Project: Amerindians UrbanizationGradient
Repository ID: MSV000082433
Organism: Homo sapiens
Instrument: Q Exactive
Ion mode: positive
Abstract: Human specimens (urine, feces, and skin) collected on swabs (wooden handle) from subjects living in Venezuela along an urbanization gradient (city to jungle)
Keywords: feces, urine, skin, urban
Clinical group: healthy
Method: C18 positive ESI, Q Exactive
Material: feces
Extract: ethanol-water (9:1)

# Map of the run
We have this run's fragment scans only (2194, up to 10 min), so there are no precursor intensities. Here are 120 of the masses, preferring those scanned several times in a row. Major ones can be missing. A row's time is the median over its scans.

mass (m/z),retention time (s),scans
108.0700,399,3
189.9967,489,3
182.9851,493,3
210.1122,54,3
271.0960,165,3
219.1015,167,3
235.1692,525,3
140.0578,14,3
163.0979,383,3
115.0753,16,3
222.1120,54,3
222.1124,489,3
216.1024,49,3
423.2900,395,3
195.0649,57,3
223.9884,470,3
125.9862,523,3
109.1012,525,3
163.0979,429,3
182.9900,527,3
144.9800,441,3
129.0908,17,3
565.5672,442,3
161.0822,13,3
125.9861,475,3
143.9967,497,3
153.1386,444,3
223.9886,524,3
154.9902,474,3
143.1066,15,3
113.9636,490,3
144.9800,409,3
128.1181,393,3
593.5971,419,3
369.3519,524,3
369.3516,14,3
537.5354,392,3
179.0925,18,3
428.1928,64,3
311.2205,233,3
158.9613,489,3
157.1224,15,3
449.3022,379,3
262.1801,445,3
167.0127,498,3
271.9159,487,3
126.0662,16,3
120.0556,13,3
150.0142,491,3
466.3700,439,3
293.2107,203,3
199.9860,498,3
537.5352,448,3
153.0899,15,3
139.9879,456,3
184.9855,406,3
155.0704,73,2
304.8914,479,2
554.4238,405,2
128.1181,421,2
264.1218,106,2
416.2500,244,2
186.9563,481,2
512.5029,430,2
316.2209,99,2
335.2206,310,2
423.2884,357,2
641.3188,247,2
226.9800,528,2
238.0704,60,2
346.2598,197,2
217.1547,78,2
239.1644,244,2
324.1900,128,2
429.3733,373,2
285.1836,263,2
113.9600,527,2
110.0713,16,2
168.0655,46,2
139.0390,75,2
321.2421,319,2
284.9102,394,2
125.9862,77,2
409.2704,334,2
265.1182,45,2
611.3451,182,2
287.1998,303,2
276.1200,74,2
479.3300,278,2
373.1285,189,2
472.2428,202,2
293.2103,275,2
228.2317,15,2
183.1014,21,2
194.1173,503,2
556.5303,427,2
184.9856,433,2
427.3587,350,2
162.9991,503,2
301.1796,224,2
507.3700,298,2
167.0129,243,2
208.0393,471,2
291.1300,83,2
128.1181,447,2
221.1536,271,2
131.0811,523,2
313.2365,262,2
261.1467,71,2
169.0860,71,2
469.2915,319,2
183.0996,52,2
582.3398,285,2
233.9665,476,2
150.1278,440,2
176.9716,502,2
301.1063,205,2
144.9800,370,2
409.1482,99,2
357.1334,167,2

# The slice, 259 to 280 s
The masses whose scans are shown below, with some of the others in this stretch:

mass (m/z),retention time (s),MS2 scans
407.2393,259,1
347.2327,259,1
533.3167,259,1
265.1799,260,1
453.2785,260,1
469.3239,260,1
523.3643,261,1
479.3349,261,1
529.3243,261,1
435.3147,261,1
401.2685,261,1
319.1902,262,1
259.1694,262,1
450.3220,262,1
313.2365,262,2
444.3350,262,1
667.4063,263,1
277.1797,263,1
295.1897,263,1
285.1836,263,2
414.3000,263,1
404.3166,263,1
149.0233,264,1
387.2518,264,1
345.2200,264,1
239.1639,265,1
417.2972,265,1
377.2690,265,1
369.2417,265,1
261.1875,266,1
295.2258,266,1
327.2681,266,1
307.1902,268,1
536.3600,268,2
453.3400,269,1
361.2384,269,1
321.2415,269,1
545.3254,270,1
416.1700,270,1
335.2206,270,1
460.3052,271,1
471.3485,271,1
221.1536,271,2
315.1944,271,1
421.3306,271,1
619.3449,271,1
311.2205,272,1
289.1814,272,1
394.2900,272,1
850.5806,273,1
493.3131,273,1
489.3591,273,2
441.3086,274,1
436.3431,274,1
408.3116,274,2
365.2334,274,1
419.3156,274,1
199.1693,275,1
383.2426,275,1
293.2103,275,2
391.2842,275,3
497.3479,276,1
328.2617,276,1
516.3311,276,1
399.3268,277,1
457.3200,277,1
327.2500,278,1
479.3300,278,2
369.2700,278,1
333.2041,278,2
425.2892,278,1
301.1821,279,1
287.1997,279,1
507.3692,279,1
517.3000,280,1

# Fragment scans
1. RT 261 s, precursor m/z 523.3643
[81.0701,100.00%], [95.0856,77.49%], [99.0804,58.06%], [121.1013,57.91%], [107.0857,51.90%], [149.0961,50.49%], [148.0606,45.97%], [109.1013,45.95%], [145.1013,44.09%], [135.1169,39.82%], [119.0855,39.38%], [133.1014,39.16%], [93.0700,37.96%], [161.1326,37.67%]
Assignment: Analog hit: 2alpha,3beta,12alpha,21,24(R),25-Hexahydroxylanost-8-ene | CC(C)(O)C(O)CCC(CO)C1CCC2(C)C3=C(CC(O)C12C)C1(C)CC(O)C(O)C(C)(C)C1CC3 | [M+H]+ | delta +13.9793 | +O -H2. That gives C30H50O7 ([M+H]+). Treat the relationship as a lead only.
Annotated peaks:
- 161.1326 C12H17+
- 149.0961 C10H13O+
- 145.1013 C11H13+
- 135.1169 C10H15+
- 133.1014 C10H13+
- 119.0855 C9H11+
- 109.1013 C8H13+
- 107.0857 C8H11+
- 95.0856 C7H11+
- 93.0700 C7H9+
- 81.0701 C6H9+

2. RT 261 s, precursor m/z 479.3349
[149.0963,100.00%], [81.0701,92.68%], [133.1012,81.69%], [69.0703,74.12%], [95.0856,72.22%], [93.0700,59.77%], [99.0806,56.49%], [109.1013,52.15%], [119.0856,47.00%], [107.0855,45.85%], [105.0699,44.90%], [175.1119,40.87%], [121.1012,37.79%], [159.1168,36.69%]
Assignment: Ion formula C28H47O6+; adduct and structure open. Estimated probability 0.99.
Annotated peaks:
- 175.1119 C12H15O+
- 159.1168 C12H15+
- 149.0963 C10H13O+
- 133.1012 C10H13+
- 119.0856 C9H11+
- 109.1013 C8H13+
- 107.0855 C8H11+
- 105.0699 C8H9+
- 99.0806 C6H11O+
- 95.0856 C7H11+
- 93.0700 C7H9+
- 81.0701 C6H9+
- 69.0703 C5H9+

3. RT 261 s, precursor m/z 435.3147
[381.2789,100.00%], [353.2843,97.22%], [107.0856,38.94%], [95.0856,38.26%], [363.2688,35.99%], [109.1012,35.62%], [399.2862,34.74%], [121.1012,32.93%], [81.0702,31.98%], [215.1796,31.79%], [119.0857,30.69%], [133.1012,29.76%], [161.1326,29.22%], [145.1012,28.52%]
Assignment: Small ions: 161.1326 C12H17+, 145.1012 C11H13+, 133.1012 C10H13+, 119.0857 C9H11+, 109.1012 C8H13+, 107.0856 C8H11+, 95.0856 C7H11+, 81.0702 C6H9+.

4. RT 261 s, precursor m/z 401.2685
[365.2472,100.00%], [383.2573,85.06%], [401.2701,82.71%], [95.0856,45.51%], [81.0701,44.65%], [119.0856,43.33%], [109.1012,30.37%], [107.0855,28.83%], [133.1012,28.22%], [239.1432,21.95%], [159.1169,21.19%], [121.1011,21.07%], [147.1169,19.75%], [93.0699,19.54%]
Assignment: Ion formula C25H37O4+; adduct and structure open. Estimated probability 0.99.
Annotated peaks:
- 401.2701 C25H37O4+ (precursor)
- 383.2573 C25H35O3+ loss of H2O
- 365.2472 C25H33O2+ loss of 2 H2O
- 239.1432 C17H19O+
- 159.1169 C12H15+
- 147.1169 C11H15+
- 133.1012 C10H13+
- 119.0856 C9H11+
- 109.1012 C8H13+
- 107.0855 C8H11+
- 95.0856 C7H11+
- 93.0699 C7H9+
- 81.0701 C6H9+

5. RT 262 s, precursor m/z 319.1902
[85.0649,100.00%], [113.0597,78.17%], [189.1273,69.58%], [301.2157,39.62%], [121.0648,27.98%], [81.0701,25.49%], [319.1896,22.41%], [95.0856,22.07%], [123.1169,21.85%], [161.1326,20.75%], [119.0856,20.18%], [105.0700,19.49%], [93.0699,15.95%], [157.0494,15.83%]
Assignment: Ion formula C19H27O4+; adduct and structure open. Estimated probability 0.99.
Annotated peaks:
- 319.1896 C19H27O4+ (precursor)
- 189.1273 C13H17O+
- 161.1326 C12H17+
- 157.0494 C7H9O4+
- 123.1169 C9H15+
- 121.0648 C8H9O+
- 119.0856 C9H11+
- 113.0597 C6H9O2+
- 105.0700 C8H9+
- 95.0856 C7H11+
- 93.0699 C7H9+
- 85.0649 C5H9O+
- 81.0701 C6H9+

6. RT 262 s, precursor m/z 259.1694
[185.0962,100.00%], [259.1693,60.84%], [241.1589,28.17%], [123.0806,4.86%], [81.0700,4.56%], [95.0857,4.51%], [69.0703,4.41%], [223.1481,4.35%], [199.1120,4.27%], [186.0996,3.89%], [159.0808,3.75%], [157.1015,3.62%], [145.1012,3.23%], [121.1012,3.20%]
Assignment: Ion formula C17H23O2+; adduct and structure open. Estimated probability 1.00.
Annotated peaks:
- 259.1693 C17H23O2+ (precursor)
- 241.1589 C17H21O+ loss of H2O
- 223.1481 C17H19+ loss of 2 H2O
- 199.1120 C14H15O+ loss of C3H8O
- 185.0962 C13H13O+ loss of C4H10O
- 123.0806 C8H11O+
- 95.0857 C7H11+
- 81.0700 C6H9+
- 69.0703 C5H9+

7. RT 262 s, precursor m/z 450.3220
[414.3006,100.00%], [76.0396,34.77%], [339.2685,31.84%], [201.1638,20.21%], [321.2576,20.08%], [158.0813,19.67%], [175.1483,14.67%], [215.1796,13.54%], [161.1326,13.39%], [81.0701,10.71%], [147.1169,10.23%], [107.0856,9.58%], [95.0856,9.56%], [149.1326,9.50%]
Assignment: C26H43NO5, seen as [M+H]+. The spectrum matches Glycoursodeoxycholic acid, CC(CCC(=O)NCC(=O)O)C1CCC2C3C(O)CC4CC(O)CCC4(C)C3CCC12C (MSI level 2). Ambiguous: glycodeoxycholic acid (CC(CCC(=O)NCC(=O)O)C1CCC2C3CCC4CC(O)CCC4(C)C3CC(O)C12C) fits too. Class: Lipids and lipid-like molecules / Steroids and steroid derivatives.
Annotated peaks:
- 414.3006 C26H40NO3+ loss of 2 H2O
- 339.2685 C24H35O+
- 321.2576 C24H33+
- 215.1796 C16H23+
- 201.1638 C15H21+
- 175.1483 C13H19+
- 161.1326 C12H17+
- 158.0813 C7H12NO3+
- 149.1326 C11H17+
- 147.1169 C11H15+
- 107.0856 C8H11+
- 95.0856 C7H11+
- 81.0701 C6H9+
- 76.0396 C2H6NO2+

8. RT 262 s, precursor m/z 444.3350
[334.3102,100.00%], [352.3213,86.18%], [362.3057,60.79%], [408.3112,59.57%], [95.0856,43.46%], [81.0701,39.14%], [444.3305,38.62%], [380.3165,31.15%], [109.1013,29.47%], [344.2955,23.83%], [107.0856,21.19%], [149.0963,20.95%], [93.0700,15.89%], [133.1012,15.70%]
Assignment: Small ions: 133.1012 C10H13+, 109.1013 C8H13+, 107.0856 C8H11+, 95.0856 C7H11+, 93.0700 C7H9+, 81.0701 C6H9+.

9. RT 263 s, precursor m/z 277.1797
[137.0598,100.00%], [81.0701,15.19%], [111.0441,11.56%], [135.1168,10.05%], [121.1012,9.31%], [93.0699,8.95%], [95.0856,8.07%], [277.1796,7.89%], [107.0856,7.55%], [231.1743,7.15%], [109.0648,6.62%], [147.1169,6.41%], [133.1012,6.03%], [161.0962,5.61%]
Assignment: Ion formula C17H25O3+; adduct and structure open. Estimated probability 1.00.
Annotated peaks:
- 277.1796 C17H25O3+ (precursor)
- 231.1743 C16H23O+ loss of CH2O2
- 161.0962 C11H13O+
- 147.1169 C11H15+
- 137.0598 C8H9O2+
- 135.1168 C10H15+
- 133.1012 C10H13+
- 111.0441 C6H7O2+
- 109.0648 C7H9O+
- 107.0856 C8H11+
- 95.0856 C7H11+
- 93.0699 C7H9+
- 81.0701 C6H9+

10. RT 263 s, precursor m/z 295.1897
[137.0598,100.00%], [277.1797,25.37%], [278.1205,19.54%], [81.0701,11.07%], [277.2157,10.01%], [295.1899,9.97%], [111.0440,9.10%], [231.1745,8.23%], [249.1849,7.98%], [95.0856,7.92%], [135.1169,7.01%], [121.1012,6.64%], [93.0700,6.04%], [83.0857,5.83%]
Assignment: C17H27O4+; most likely C17H26O4 as [M+H]+. No structure assigned. Estimated probability 0.81.
Annotated peaks:
- 295.1899 C17H27O4+ (precursor)
- 277.1797 C17H25O3+ loss of H2O
- 249.1849 C16H25O2+ loss of CH2O2
- 231.1745 C16H23O+ loss of CH2O2 + H2O
- 137.0598 C8H9O2+
- 135.1169 C10H15+
- 111.0440 C6H7O2+
- 95.0856 C7H11+
- 93.0700 C7H9+
- 83.0857 C6H11+
- 81.0701 C6H9+

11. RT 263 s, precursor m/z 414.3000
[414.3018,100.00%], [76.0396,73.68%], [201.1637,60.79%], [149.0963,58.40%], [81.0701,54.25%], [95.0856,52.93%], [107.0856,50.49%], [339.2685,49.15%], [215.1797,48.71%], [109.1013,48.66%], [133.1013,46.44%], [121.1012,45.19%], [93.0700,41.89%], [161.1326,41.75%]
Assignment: Comes out with scan 7, and the two masses fit one molecule, C26H43NO5, as [M+H]+ there and [M+H-2H2O]+ here. The ion is then C26H40NO3+.
Annotated peaks:
- 414.3018 C26H40NO3+ (precursor)
- 339.2685 C24H35O+ loss of C2H5NO2
- 215.1797 C16H23+
- 201.1637 C15H21+
- 161.1326 C12H17+
- 149.0963 C10H13O+
- 133.1013 C10H13+
- 109.1013 C8H13+
- 107.0856 C8H11+
- 95.0856 C7H11+
- 93.0700 C7H9+
- 81.0701 C6H9+
- 76.0396 C2H6NO2+

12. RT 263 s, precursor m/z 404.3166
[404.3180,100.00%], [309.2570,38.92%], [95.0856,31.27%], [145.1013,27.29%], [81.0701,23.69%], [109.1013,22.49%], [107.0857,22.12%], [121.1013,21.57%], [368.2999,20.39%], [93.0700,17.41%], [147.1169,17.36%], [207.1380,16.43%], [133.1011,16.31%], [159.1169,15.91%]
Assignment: C25H42NO3+; most likely C25H41NO3 as [M+H]+. No structure assigned. Estimated probability 0.83. Class: Steroids and steroid derivatives.
Possible structures for C25H41NO3 [M+H]+ (probability):
- CNC(=O)CCC(C)C1CCC2C3CCC4CC(O)CCC4(C)C3CC(=O)C12C (in silico) 0.10
- COC(=O)CCC(C)C1CCC2C3CCC4CC(N)CCC4(C)C3CC(=O)C12C 0.04
- something else 0.86
Annotated peaks:
- 404.3180 C25H42NO3+ (precursor)
- 309.2570 C23H33+
- 207.1380 C13H19O2+
- 159.1169 C12H15+
- 147.1169 C11H15+
- 145.1013 C11H13+
- 133.1011 C10H13+
- 109.1013 C8H13+
- 107.0857 C8H11+
- 95.0856 C7H11+
- 93.0700 C7H9+
- 81.0701 C6H9+

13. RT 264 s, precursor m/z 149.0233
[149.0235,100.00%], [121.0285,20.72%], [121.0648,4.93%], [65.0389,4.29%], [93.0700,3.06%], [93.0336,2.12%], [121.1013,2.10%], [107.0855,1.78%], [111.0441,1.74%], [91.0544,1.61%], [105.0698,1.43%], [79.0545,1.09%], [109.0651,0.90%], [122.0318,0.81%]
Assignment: Ion formula C8H5O3+; adduct and structure open. Estimated probability 1.00.
Annotated peaks:
- 149.0235 C8H5O3+ (precursor)
- 121.0285 C7H5O2+ loss of CO
- 93.0336 C6H5O+ loss of C2O2
- 65.0389 C5H5+ loss of C3O3

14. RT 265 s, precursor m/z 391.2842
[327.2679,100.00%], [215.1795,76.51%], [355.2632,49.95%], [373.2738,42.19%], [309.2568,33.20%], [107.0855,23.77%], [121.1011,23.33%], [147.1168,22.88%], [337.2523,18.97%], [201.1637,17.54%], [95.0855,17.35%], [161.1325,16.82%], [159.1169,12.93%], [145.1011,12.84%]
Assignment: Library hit: 12-Ketolithocholic acid; C24H38O4; [M+H]+; CC(CCC(=O)O)C1CCC2C3CCC4CC(O)CCC4(C)C3CC(=O)C12C. (Lipids and lipid-like molecules > Steroids and steroid derivatives).
Annotated peaks:
- 373.2738 C24H37O3+ loss of H2O
- 355.2632 C24H35O2+ loss of 2 H2O
- 337.2523 C24H33O+ loss of 3 H2O
- 327.2679 C23H35O+ loss of CH2O2 + H2O
- 309.2568 C23H33+
- 215.1795 C16H23+
- 201.1637 C15H21+
- 161.1325 C12H17+
- 159.1169 C12H15+
- 147.1168 C11H15+
- 145.1011 C11H13+
- 107.0855 C8H11+
- 95.0855 C7H11+

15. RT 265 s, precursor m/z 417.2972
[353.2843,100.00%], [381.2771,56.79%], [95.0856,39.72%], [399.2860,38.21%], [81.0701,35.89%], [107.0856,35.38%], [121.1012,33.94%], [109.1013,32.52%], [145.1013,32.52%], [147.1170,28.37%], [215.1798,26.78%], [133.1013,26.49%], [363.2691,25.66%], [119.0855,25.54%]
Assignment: Ion formula C26H41O4+; adduct and structure open. Estimated probability 1.00. Class: Steroids and steroid derivatives.
Annotated peaks:
- 381.2771 C26H37O2+ loss of 2 H2O
- 363.2691 C26H35O+ loss of 3 H2O
- 353.2843 C25H37O+ loss of CH2O2 + H2O
- 215.1798 C16H23+
- 147.1170 C11H15+
- 145.1013 C11H13+
- 133.1013 C10H13+
- 119.0855 C9H11+
- 109.1013 C8H13+
- 107.0856 C8H11+
- 95.0856 C7H11+
- 81.0701 C6H9+

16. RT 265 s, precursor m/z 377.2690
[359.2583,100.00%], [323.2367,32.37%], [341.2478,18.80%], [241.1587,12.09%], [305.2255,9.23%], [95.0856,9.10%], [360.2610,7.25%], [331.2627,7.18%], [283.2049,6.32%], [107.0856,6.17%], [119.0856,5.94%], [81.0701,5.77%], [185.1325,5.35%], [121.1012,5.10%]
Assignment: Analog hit: aphidicolin | CC1(CO)C(O)CCC2(C)C1CCC1CC3CC12CCC3(O)CO | [M+H-H2O]+ | delta +56.0262 | +C3H4O. That gives C23H37O4+. The scaffold is a hypothesis.
Annotated peaks:
- 359.2583 C23H35O3+ loss of H2O
- 341.2478 C23H33O2+ loss of 2 H2O
- 323.2367 C23H31O+ loss of 3 H2O
- 283.2049 C20H27O+
- 185.1325 C14H17+
- 119.0856 C9H11+
- 107.0856 C8H11+
- 95.0856 C7H11+
- 81.0701 C6H9+

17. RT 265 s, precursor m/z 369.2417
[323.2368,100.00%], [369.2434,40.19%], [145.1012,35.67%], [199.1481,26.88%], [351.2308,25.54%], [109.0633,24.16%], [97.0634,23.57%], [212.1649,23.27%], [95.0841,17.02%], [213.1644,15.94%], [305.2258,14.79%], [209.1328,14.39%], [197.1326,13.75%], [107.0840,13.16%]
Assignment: Ion formula C24H33O3+; adduct and structure open. Estimated probability 1.00. Class: Steroids and steroid derivatives.
Annotated peaks:
- 369.2434 C24H33O3+ (precursor)
- 351.2308 C24H31O2+ loss of H2O
- 323.2368 C23H31O+ loss of CH2O2
- 305.2258 C23H29+ loss of CH2O2 + H2O
- 213.1644 C16H21+
- 209.1328 C16H17+
- 199.1481 C15H19+
- 197.1326 C15H17+
- 145.1012 C11H13+

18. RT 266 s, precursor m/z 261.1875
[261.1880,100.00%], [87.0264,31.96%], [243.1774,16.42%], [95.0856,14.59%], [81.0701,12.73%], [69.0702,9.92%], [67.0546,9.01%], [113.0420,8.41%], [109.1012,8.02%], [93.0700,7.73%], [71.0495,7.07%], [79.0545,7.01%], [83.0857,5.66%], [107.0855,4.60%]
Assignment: Tentative formulas, best first: C14H29O2S+, score 0.77. If right, neutral C14H28O2S, [M+H]+. Assuming C14H29O2S+: fragment formulas: 243.1774 C14H27OS+, 113.0420 C6H9S+, 109.1012 C8H13+, 107.0855 C8H11+, 95.0856 C7H11+, 93.0700 C7H9+, 87.0264 C4H7S+, 83.0857 C6H11+, 81.0701 C6H9+, 79.0545 C6H7+, 71.0495 C4H7O+, 69.0702 C5H9+, 67.0546 C5H7+. Precursor loses H2O to 243.1774.

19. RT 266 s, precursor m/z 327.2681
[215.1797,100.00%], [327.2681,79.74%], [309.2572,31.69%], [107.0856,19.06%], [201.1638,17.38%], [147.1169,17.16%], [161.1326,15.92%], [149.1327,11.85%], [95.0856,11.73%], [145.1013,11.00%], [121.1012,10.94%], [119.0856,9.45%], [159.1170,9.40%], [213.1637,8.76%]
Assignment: Ion formula C23H35O+; adduct and structure open. Estimated probability 1.00. Class: Steroids and steroid derivatives.
Annotated peaks:
- 327.2681 C23H35O+ (precursor)
- 309.2572 C23H33+ loss of H2O
- 215.1797 C16H23+
- 213.1637 C16H21+
- 201.1638 C15H21+
- 161.1326 C12H17+
- 159.1170 C12H15+
- 149.1327 C11H17+
- 147.1169 C11H15+
- 145.1013 C11H13+
- 119.0856 C9H11+
- 107.0856 C8H11+
- 95.0856 C7H11+

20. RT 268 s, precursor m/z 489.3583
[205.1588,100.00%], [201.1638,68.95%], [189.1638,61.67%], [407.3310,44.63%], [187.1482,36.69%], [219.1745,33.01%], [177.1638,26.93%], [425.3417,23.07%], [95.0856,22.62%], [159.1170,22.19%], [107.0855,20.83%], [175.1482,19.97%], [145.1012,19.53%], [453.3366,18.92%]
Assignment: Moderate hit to euscaphic acid, CC1CCC2(C(=O)O)CCC3(C)C(=CCC4C5(C)CC(O)C(O)C(C)(C)C5CCC43C)C2C1(C)O; C30H48O5 as [M+H]+. The formula is firmer than the structure. Could also be arjunic acid (CC1(C)CCC2(C(=O)O)CCC3(C)C(=CCC4C5(C)CC(O)C(O)C(C)(C)C5CCC43C)C2C1O). (Prenol lipids).
Annotated peaks:
- 453.3366 C30H45O3+ loss of 2 H2O
- 425.3417 C29H45O2+ loss of CH2O2 + H2O
- 407.3310 C29H43O+
- 219.1745 C15H23O+
- 205.1588 C14H21O+
- 201.1638 C15H21+
- 189.1638 C14H21+
- 187.1482 C14H19+
- 177.1638 C13H21+
- 175.1482 C13H19+
- 159.1170 C12H15+
- 145.1012 C11H13+
- 107.0855 C8H11+

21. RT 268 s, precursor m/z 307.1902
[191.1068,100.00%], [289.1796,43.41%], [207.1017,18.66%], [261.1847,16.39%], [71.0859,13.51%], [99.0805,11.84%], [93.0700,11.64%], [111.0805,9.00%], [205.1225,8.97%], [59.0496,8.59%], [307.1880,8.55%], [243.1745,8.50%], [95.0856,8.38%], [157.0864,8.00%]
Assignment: Ion formula C18H27O4+; adduct and structure open. Estimated probability 0.99.
Annotated peaks:
- 307.1880 C18H27O4+ (precursor)
- 289.1796 C18H25O3+ loss of H2O
- 261.1847 C17H25O2+ loss of CH2O2
- 243.1745 C17H23O+ loss of CH2O2 + H2O
- 207.1017 C12H15O3+
- 205.1225 C13H17O2+
- 191.1068 C12H15O2+
- 157.0864 C8H13O3+
- 111.0805 C7H11O+
- 99.0805 C6H11O+
- 95.0856 C7H11+
- 93.0700 C7H9+
- 71.0859 C5H11+
- 59.0496 C3H7O+

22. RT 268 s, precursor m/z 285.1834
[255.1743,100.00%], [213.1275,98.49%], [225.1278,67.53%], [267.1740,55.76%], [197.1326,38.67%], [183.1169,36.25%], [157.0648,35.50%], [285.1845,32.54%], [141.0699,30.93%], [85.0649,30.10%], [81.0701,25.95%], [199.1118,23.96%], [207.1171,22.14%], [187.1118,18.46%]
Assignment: Ion formula C19H25O2+; adduct and structure open. Estimated probability 1.00.
Annotated peaks:
- 285.1845 C19H25O2+ (precursor)
- 267.1740 C19H23O+ loss of H2O
- 255.1743 C18H23O+ loss of CH2O
- 225.1278 C16H17O+ loss of C3H8O
- 213.1275 C15H17O+ loss of C4H8O
- 207.1171 C16H15+
- 199.1118 C14H15O+ loss of C5H10O
- 197.1326 C15H17+ loss of C4H8O2
- 187.1118 C13H15O+ loss of C6H10O
- 183.1169 C14H15+
- 157.0648 C11H9O+
- 141.0699 C11H9+
- 85.0649 C5H9O+
- 81.0701 C6H9+

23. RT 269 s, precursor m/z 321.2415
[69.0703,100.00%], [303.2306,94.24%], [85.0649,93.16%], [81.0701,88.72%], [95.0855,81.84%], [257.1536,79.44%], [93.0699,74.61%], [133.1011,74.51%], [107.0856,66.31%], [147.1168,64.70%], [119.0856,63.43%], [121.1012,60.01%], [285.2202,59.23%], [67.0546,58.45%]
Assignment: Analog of FA 18:4 ethyl ester; mass difference +15.9949, +O. That gives C20H32O3 ([M+H]+). Treat the relationship as a lead only.
Annotated peaks:
- 147.1168 C11H15+
- 133.1011 C10H13+
- 119.0856 C9H11+
- 107.0856 C8H11+
- 95.0855 C7H11+
- 93.0699 C7H9+
- 85.0649 C5H9O+
- 81.0701 C6H9+
- 69.0703 C5H9+
- 67.0546 C5H7+

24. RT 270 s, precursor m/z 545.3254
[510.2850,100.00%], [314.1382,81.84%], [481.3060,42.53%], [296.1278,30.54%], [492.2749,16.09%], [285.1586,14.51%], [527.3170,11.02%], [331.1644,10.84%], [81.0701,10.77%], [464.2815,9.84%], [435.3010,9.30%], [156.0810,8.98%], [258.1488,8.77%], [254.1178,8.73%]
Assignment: Tentative formulas, best first: C30H45N2O7+, score 0.32. Precursor loses H2O to 527.3170. Small ions: 156.0810 C11H10N+, 81.0701 C6H9+.

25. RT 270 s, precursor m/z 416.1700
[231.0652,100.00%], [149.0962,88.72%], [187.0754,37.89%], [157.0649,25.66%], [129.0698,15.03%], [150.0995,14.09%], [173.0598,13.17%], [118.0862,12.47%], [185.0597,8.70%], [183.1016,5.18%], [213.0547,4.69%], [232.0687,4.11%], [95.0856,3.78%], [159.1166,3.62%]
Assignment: Ion formula C22H26NO7+; adduct and structure open. Estimated probability 1.00. Class: Lignan lactones.
Annotated peaks:
- 231.0652 C13H11O4+
- 213.0547 C13H9O3+
- 187.0754 C12H11O2+
- 185.0597 C12H9O2+
- 183.1016 C10H15O3+
- 173.0598 C11H9O2+
- 157.0649 C11H9O+
- 149.0962 C10H13O+
- 129.0698 C10H9+

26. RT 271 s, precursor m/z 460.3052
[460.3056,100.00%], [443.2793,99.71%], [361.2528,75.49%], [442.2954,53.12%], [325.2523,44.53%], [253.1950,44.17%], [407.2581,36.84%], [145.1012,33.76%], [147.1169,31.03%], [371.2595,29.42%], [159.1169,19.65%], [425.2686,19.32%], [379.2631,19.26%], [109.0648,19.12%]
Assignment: Ion formula C27H42NO5+; adduct and structure open. Estimated probability 0.99.
Annotated peaks:
- 460.3056 C27H42NO5+ (precursor)
- 443.2793 C27H39O5+ loss of NH3
- 442.2954 C27H40NO4+ loss of H2O
- 425.2686 C27H37O4+ loss of H2O + NH3
- 407.2581 C27H35O3+ loss of 2 H2O + NH3
- 379.2631 C26H35O2+
- 371.2595 C24H35O3+ loss of C3H7NO2
- 361.2528 C26H33O+
- 325.2523 C23H33O+
- 253.1950 C19H25+
- 159.1169 C12H15+
- 147.1169 C11H15+
- 145.1012 C11H13+
- 109.0648 C7H9O+

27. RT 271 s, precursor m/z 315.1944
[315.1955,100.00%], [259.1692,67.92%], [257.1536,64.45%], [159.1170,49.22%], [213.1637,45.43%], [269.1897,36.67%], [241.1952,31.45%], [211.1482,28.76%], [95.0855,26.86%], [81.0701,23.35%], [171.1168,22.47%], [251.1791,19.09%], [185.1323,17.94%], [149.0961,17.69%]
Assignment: Ion formula C20H27O3+; adduct and structure open. Estimated probability 1.00.
Annotated peaks:
- 315.1955 C20H27O3+ (precursor)
- 269.1897 C19H25O+ loss of CH2O2
- 259.1692 C17H23O2+ loss of C3H4O
- 257.1536 C17H21O2+ loss of C3H6O
- 251.1791 C19H23+ loss of CH2O2 + H2O
- 241.1952 C18H25+ loss of C2H2O3
- 213.1637 C16H21+
- 211.1482 C16H19+
- 185.1323 C14H17+
- 171.1168 C13H15+
- 159.1170 C12H15+
- 149.0961 C10H13O+
- 95.0855 C7H11+
- 81.0701 C6H9+

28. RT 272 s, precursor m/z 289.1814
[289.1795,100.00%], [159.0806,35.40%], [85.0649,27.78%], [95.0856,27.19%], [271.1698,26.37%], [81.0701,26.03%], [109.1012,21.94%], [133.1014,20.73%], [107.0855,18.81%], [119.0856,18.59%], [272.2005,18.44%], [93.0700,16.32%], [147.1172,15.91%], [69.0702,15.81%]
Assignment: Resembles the [M+H-H2O]+ spectrum of FA 18:4;O (m/z 275.2006); the precursor differs by +O -H2. Ion formula C18H25O3+. The formula is firmer than the structure.
Annotated peaks:
- 289.1795 C18H25O3+ (precursor)
- 271.1698 C18H23O2+ loss of H2O
- 159.0806 C11H11O+
- 147.1172 C11H15+
- 133.1014 C10H13+
- 119.0856 C9H11+
- 109.1012 C8H13+
- 107.0855 C8H11+
- 95.0856 C7H11+
- 93.0700 C7H9+
- 81.0701 C6H9+
- 69.0702 C5H9+

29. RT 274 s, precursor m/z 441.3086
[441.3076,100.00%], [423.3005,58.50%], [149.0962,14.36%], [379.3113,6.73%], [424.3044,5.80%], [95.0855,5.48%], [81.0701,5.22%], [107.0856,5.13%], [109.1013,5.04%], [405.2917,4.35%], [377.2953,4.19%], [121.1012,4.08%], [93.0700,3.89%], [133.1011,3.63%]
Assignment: Tentative formulas, best first: C27H41N2O3+, score 0.45; C20H46N2O6P+, score 0.23. Small ions: 133.1011 C10H13+, 109.1013 C8H13+, 107.0856 C8H11+, 95.0855 C7H11+, 93.0700 C7H9+, 81.0701 C6H9+.

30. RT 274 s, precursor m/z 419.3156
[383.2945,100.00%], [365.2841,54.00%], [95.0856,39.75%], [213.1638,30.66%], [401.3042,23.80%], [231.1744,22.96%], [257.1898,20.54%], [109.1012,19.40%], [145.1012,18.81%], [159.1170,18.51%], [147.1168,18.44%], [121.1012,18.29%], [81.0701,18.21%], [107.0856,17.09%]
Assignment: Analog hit: 5beta-Bufol | CC(CCCC(C)(O)CO)C1CCC2C3C(O)CC4CC(O)CCC4(C)C3CC(O)C12C | [M+H-2H2O]+ | delta +1.9793 | +O -CH2. Ion formula C26H43O4+. Treat the relationship as a lead only.
Annotated peaks:
- 401.3042 C26H41O3+ loss of H2O
- 383.2945 C26H39O2+ loss of 2 H2O
- 365.2841 C26H37O+ loss of 3 H2O
- 257.1898 C18H25O+
- 213.1638 C16H21+
- 159.1170 C12H15+
- 147.1168 C11H15+
- 145.1012 C11H13+
- 109.1012 C8H13+
- 107.0856 C8H11+
- 95.0856 C7H11+

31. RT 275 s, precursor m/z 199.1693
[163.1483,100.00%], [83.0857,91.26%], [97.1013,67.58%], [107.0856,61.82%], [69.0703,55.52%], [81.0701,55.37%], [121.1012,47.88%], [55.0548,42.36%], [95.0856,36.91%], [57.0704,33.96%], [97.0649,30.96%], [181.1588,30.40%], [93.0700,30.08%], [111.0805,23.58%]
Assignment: Ion formula C12H23O2+; adduct and structure open. Estimated probability 1.00.
Annotated peaks:
- 181.1588 C12H21O+ loss of H2O
- 163.1483 C12H19+ loss of 2 H2O
- 111.0805 C7H11O+ loss of C5H12O
- 107.0856 C8H11+
- 97.1013 C7H13+
- 97.0649 C6H9O+
- 95.0856 C7H11+
- 93.0700 C7H9+
- 83.0857 C6H11+
- 81.0701 C6H9+
- 69.0703 C5H9+
- 57.0704 C4H9+
- 55.0548 C4H7+

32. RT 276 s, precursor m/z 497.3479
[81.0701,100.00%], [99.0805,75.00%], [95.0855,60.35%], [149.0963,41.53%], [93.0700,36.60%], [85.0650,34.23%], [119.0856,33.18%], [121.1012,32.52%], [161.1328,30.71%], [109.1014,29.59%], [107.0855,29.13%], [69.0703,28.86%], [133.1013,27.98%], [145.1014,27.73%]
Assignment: Formula C28H48O7 ([M+H]+), rings plus double bonds: 5. No structure assigned.
Annotated peaks:
- 161.1328 C12H17+
- 149.0963 C10H13O+
- 145.1014 C11H13+
- 133.1013 C10H13+
- 119.0856 C9H11+
- 109.1014 C8H13+
- 107.0855 C8H11+
- 99.0805 C6H11O+
- 95.0855 C7H11+
- 93.0700 C7H9+
- 85.0650 C5H9O+
- 81.0701 C6H9+
- 69.0703 C5H9+

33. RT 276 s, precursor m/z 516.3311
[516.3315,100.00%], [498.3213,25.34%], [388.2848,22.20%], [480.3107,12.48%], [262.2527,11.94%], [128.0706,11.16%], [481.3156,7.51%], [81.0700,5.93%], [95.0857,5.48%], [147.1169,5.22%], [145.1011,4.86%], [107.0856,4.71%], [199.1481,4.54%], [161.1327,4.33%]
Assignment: Ion formula C30H46NO6+; adduct and structure open. Estimated probability 0.99.
Annotated peaks:
- 516.3315 C30H46NO6+ (precursor)
- 498.3213 C30H44NO5+ loss of H2O
- 480.3107 C30H42NO4+ loss of 2 H2O
- 388.2848 C24H38NO3+
- 262.2527 C18H32N+
- 199.1481 C15H19+
- 161.1327 C12H17+
- 147.1169 C11H15+
- 145.1011 C11H13+
- 128.0706 C6H10NO2+
- 107.0856 C8H11+
- 95.0857 C7H11+
- 81.0700 C6H9+

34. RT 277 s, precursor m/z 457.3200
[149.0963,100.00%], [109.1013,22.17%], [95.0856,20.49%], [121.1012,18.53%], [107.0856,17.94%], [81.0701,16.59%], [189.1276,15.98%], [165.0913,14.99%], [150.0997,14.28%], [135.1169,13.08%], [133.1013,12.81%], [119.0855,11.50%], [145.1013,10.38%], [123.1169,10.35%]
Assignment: Tentative formulas, best first: C24H46N2O4P+, score 0.10. Small ions: 145.1013 C11H13+, 135.1169 C10H15+, 133.1013 C10H13+, 123.1169 C9H15+, 119.0855 C9H11+, 109.1013 C8H13+, 107.0856 C8H11+, 95.0856 C7H11+, 81.0701 C6H9+.

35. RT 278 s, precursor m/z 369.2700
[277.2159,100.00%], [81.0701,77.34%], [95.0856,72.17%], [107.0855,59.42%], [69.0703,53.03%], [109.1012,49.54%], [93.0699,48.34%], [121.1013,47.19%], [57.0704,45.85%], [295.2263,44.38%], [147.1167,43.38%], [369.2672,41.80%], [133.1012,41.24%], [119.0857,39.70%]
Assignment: Small ions: 147.1167 C11H15+, 133.1012 C10H13+, 119.0857 C9H11+, 109.1012 C8H13+, 107.0855 C8H11+, 95.0856 C7H11+, 93.0699 C7H9+, 81.0701 C6H9+, 69.0703 C5H9+, 57.0704 C4H9+.

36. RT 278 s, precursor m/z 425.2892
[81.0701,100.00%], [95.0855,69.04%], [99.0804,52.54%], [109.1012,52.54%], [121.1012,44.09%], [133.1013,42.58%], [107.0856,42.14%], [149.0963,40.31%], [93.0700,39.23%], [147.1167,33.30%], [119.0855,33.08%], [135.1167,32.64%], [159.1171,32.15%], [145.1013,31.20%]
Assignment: Ion formula C24H41O6+; adduct and structure open. Estimated probability 0.98. Class: Prenol lipids.
Annotated peaks:
- 159.1171 C12H15+
- 149.0963 C10H13O+
- 147.1167 C11H15+
- 145.1013 C11H13+
- 135.1167 C10H15+
- 133.1013 C10H13+
- 119.0855 C9H11+
- 109.1012 C8H13+
- 107.0856 C8H11+
- 99.0804 C6H11O+
- 95.0855 C7H11+
- 93.0700 C7H9+
- 81.0701 C6H9+

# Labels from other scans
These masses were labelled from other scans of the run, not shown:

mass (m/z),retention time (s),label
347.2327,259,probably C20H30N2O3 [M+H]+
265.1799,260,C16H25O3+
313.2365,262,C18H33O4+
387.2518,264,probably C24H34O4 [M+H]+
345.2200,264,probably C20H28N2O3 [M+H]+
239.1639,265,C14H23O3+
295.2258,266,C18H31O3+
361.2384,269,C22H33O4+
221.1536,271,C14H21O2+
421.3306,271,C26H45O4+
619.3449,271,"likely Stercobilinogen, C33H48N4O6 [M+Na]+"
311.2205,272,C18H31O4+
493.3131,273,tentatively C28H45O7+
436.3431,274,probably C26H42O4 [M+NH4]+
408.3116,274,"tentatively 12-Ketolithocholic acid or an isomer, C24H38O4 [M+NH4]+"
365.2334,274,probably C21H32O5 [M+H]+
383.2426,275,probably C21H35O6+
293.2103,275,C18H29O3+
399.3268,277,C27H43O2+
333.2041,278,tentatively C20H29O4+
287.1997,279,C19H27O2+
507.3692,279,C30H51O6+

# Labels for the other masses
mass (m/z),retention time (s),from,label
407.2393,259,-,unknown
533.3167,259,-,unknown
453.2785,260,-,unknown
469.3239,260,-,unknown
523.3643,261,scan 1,probably C30H50O7 [M+H]+
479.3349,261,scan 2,C28H47O6+
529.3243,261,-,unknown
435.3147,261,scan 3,unknown
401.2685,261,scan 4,C25H37O4+
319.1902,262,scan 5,C19H27O4+
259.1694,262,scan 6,C17H23O2+
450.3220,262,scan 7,"putatively Glycoursodeoxycholic acid or an isomer, C26H43NO5 [M+H]+"
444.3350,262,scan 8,unknown
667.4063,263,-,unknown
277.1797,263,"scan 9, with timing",probably [M+H-H2O]+ of the molecule that gives 295.1897 (C17H26O4)
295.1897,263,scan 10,probably C17H26O4 [M+H]+
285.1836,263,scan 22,C19H25O2+
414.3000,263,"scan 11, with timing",probably [M+H-2H2O]+ of the molecule that gives 450.3220 (putatively Glycoursodeoxycholic acid or an isomer)
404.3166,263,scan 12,probably C25H41NO3 [M+H]+
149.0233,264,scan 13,C8H5O3+
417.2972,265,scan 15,C26H41O4+
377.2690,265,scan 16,C23H37O4+
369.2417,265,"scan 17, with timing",probably [M+H-H2O]+ of the molecule that gives 387.2518 (C24H34O4)
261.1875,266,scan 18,unknown
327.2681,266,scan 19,C23H35O+
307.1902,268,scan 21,C18H27O4+
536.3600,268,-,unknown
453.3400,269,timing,probably [M+H-2H2O]+ of the molecule that gives 489.3591 (tentatively euscaphic acid or an isomer)
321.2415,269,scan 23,probably C20H32O3 [M+H]+
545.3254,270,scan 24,unknown
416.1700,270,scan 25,C22H26NO7+
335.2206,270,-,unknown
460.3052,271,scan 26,C27H42NO5+
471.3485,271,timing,probably [M+H-H2O]+ of the molecule that gives 489.3591 (tentatively euscaphic acid or an isomer)
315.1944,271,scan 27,C20H27O3+
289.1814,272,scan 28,C18H25O3+
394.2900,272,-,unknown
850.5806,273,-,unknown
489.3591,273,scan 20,"tentatively euscaphic acid or an isomer, C30H48O5 [M+H]+"
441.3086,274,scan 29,unknown
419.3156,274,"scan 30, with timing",probably [M+H]+ of the molecule that gives 436.3431 (C26H42O4)
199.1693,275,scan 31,C12H23O2+
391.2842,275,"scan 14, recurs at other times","putatively 12-Ketolithocholic acid, C24H38O4 [M+H]+ (perhaps background, or a peak's tail)"
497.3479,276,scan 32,probably C28H48O7 [M+H]+
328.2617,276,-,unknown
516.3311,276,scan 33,C30H46NO6+
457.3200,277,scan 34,unknown
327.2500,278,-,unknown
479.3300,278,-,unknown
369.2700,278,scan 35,unknown
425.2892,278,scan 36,C24H41O6+
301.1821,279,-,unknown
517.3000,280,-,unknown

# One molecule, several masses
- At 262 s, 2 masses probably come from one molecule, putatively Glycoursodeoxycholic acid or an isomer (C26H43NO5): 450.3220 [M+H]+ and 414.3000 [M+H-2H2O]+.
- At 263 s, 2 masses probably come from one molecule, C17H26O4: 295.1897 [M+H]+ and 277.1797 [M+H-H2O]+.
- At 264 s, 2 masses probably come from one molecule, C24H34O4: 387.2518 [M+H]+ and 369.2417 [M+H-H2O]+.
- At 273 s, 3 masses probably come from one molecule, tentatively euscaphic acid or an isomer (C30H48O5): 489.3591 [M+H]+, 471.3485 [M+H-H2O]+ and 453.3400 [M+H-2H2O]+.
- At 274 s, 2 masses probably come from one molecule, C26H42O4: 436.3431 [M+NH4]+ and 419.3156 [M+H]+.